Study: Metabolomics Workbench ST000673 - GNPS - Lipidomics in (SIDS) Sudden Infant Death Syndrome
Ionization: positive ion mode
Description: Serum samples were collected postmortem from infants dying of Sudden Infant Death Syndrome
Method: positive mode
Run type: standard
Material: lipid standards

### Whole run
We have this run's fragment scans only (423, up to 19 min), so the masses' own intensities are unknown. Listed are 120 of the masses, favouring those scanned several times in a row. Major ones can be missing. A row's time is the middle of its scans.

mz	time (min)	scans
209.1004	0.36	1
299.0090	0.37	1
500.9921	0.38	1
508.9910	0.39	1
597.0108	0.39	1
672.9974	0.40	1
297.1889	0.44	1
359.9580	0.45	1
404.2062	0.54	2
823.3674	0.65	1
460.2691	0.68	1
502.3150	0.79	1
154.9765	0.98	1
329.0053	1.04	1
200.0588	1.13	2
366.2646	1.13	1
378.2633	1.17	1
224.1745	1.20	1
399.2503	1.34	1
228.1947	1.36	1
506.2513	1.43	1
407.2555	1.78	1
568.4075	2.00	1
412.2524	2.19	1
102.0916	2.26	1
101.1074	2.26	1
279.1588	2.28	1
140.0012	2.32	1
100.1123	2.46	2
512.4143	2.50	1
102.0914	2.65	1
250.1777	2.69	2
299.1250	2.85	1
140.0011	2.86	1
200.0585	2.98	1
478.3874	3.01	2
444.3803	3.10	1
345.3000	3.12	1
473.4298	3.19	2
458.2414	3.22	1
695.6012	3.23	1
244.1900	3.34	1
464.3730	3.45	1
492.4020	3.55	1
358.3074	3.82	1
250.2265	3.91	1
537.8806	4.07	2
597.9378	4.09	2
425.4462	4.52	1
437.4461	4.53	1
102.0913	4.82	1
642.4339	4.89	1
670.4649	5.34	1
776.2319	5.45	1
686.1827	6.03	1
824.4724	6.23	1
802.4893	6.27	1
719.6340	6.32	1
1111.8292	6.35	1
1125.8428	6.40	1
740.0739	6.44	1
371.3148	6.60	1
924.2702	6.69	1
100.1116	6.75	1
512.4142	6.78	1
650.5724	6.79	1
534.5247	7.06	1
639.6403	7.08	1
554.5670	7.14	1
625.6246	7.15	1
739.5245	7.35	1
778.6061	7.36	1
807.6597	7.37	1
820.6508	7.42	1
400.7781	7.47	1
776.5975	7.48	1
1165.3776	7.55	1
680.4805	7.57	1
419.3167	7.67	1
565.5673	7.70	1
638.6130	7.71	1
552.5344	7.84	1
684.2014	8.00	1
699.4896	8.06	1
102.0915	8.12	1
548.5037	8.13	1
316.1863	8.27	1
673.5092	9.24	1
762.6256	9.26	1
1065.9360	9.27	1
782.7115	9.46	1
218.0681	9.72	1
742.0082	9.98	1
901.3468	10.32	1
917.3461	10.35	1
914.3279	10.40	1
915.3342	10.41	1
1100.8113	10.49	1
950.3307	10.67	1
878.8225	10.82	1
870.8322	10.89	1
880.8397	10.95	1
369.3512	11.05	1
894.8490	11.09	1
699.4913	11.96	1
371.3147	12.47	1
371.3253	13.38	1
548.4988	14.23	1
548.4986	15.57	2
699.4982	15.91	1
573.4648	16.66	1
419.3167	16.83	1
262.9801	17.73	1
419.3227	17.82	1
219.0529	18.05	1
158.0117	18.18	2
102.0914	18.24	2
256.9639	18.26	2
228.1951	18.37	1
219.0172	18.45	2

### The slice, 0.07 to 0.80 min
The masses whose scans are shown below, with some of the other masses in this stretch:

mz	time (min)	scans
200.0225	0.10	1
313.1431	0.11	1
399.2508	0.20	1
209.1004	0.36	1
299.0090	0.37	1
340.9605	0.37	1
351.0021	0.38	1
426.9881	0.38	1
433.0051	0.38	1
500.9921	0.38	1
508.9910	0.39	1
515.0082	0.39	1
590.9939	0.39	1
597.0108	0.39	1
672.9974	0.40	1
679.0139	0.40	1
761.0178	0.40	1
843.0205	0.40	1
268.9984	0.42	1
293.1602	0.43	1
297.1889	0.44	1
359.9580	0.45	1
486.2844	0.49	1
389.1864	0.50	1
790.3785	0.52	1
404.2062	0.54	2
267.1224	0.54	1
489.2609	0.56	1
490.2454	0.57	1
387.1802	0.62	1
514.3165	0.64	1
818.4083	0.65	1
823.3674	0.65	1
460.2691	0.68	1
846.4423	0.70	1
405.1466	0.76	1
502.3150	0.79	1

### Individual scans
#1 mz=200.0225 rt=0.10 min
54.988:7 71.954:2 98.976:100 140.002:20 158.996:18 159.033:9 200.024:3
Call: Probably not a sample metabolite as such: calcium adduct ion, CaC6H10NO4+. (p = 0.80)

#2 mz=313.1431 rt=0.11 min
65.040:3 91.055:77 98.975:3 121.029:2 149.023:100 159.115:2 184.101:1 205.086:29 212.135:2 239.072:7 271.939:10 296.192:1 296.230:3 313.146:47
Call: [M+H]+ of C19H20O4; probably Benzyl butyl phthalate, CCCCOC(=O)c1ccccc1C(=O)OCc1ccccc1 or a near isomer. (p = 0.81). Likely class: Benzene and substituted derivatives.
Ranked candidates for C19H20O4 [M+H]+:
- Benzyl butyl phthalate, CCCCOC(=O)c1ccccc1C(=O)OCc1ccccc1, p=45%
- not listed, p=55%
Fragment ions:
- 91.055 C7H7+
- 149.023 C8H5O3+ loss of C11H16O
- 205.086 C12H13O3+ loss of C7H8O
- 239.072 C15H11O3+ loss of C4H10O
- 313.146 C19H21O4+ (precursor)

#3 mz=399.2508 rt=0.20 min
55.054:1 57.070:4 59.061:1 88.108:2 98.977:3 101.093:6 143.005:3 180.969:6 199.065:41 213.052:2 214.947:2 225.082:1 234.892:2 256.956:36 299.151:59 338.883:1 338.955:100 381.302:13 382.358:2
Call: Ion formula C18H40O7P+; adduct and structure open. A better scan would help confirm this.

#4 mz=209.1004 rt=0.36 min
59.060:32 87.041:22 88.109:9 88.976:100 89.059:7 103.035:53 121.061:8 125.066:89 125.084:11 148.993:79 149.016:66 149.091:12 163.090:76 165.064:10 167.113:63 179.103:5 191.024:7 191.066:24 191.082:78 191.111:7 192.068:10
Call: Best ion formula, uncertain: C8H17O6+. The call may need more than this one scan.

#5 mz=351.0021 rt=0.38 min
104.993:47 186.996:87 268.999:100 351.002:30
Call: Probably not a sample metabolite as such: salt cluster ion, C8H12O8Na5+. (p = 0.88)

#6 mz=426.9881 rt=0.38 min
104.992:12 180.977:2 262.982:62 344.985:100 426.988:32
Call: Likely inorganic or metal-containing ion. (p = 0.80)

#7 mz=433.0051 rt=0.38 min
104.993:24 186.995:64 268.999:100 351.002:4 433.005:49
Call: Probably not a sample metabolite as such: salt cluster ion, C10H15O10Na6+. (p = 0.83)

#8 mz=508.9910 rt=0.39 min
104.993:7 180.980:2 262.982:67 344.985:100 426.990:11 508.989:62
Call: Likely inorganic or metal-containing ion. (p = 0.80)

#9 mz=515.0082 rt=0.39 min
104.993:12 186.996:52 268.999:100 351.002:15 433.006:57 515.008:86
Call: Probably not a sample metabolite as such: salt cluster ion, C12H18O12Na7+. (p = 0.92)

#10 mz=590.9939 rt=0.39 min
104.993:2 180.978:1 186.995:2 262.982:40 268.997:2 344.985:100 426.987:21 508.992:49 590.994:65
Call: Likely inorganic or metal-containing ion. (p = 0.80)

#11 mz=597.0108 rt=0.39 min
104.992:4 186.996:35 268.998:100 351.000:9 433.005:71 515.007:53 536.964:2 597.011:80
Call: Probably not a sample metabolite as such: salt cluster ion, C14H21O14Na8+. (p = 0.87)

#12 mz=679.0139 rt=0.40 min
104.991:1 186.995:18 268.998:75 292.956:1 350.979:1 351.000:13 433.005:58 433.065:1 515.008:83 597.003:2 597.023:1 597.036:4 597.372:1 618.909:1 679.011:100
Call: Probably not a sample metabolite as such: salt cluster ion, C16H24O16Na9+. (p = 0.87)

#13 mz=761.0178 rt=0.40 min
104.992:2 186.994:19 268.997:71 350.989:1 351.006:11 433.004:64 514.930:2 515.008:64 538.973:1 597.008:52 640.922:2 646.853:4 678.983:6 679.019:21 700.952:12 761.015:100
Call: Probably not a sample metabolite as such: salt cluster ion, C18H27O18Na10+. (p = 0.86)

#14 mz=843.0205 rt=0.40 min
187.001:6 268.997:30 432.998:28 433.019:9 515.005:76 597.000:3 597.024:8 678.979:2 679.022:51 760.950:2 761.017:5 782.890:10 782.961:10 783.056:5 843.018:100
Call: Probably not a sample metabolite as such: salt cluster ion, C20H30O20Na11+. (p = 0.83)

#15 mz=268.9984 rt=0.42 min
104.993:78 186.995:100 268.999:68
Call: Probably not a sample metabolite as such: salt cluster ion, C6H9O6Na4+. (p = 0.97)

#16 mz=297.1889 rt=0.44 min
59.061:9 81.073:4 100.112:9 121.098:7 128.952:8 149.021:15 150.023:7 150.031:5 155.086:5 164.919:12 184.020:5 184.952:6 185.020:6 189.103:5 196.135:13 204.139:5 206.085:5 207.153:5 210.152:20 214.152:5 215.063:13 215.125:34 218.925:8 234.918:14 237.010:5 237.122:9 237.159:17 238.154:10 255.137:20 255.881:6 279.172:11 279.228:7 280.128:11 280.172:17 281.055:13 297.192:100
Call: By mass alone: 100.112 C6H14N+, 59.061 C2H7N2+.

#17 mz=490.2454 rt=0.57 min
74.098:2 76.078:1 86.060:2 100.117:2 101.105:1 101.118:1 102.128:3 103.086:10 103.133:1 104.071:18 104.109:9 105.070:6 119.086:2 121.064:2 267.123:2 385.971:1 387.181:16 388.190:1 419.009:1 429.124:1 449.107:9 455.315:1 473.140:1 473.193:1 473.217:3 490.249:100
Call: Best formula C27H37N3O3 as [M+K]+; not identified further.
Fragment ions:
- 86.060 C4H8NO+
- 102.128 C6H16N+
- 103.086 C4H11N2O+
- 104.071 C4H10NO2+
- 105.070 C8H9+
- 119.086 C9H11+
- 121.064 C8H9O+
- 387.181 C23H28KN2O+ loss of C4H9NO2
- 473.217 C27H34KN2O3+ loss of NH3
- 490.249 C27H37KN3O3+ (precursor)

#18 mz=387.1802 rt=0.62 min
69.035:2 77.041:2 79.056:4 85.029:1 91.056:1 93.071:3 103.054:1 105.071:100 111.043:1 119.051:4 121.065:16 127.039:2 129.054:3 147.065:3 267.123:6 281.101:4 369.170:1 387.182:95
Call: C22H27O6+; most likely C22H26O6 as [M+H]+. No structure assigned. (p = 0.90).
Ranked candidates for C22H26O6 [M+H]+:
- Cc1ccc(C2OC3COC(c4ccc(C)cc4)OC3C(C(O)CO)O2)cc1, p=51%
- Cc1ccc(C2OCC(C3OC(c4ccc(C)cc4)OC3C(O)CO)O2)cc1, p=5%
- Cc1ccc(C2OCC(C(O)C(O)C3COC(c4ccc(C)cc4)O3)O2)cc1, p=4%
- not listed, p=40%
Fragment ions:
- 105.071 C8H9+
- 121.065 C8H9O+
- 267.123 C14H19O5+ loss of C8H8O
- 281.101 C14H17O6+ loss of C8H10
- 387.182 C22H27O6+ (precursor)

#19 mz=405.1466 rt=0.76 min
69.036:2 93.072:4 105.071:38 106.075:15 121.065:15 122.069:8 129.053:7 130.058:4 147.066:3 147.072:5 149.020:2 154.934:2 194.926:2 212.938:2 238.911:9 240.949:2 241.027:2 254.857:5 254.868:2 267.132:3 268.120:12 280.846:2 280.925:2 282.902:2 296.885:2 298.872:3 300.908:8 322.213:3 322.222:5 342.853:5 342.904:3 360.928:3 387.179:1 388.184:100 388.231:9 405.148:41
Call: By mass alone: 121.065 C8H9O+, 105.071 C8H9+.

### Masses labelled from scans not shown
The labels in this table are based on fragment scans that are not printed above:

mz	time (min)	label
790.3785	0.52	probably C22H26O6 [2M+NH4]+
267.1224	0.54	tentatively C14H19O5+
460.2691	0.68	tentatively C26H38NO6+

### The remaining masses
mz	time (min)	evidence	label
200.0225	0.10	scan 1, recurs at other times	probably a calcium adduct ion (perhaps background, or a peak's tail)
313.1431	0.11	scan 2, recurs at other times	likely Benzyl butyl phthalate or an isomer, C19H20O4 [M+H]+, usually a lab contaminant (perhaps background, or a peak's tail)
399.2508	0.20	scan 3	probably C18H40O7P+
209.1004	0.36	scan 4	tentatively C8H17O6+
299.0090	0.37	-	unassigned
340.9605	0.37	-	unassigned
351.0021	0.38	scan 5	probably a salt cluster ion
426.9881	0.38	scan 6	probably an inorganic or metal-containing ion
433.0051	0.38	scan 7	probably a salt cluster ion
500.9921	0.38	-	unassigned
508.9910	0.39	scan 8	probably an inorganic or metal-containing ion
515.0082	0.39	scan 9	probably a salt cluster ion
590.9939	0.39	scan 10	probably an inorganic or metal-containing ion
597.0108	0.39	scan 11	probably a salt cluster ion
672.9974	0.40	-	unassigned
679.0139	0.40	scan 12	probably a salt cluster ion
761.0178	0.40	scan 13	probably a salt cluster ion
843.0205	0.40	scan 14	probably a salt cluster ion
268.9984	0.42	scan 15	probably a salt cluster ion
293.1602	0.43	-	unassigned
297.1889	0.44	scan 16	unassigned
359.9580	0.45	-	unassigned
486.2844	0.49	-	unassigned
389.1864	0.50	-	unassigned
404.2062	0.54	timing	probably [M+NH4]+ of the molecule that gives 387.1802 (C22H26O6)
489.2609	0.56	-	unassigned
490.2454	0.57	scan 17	probably C27H37N3O3 [M+K]+
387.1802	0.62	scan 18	probably C22H26O6 [M+H]+
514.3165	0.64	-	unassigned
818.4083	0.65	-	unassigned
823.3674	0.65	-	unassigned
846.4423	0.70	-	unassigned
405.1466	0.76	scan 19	unassigned
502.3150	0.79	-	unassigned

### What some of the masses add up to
- At 0.62 min, 2 masses probably come from one molecule, C22H26O6: 387.1802 [M+H]+ and 404.2062 [M+NH4]+.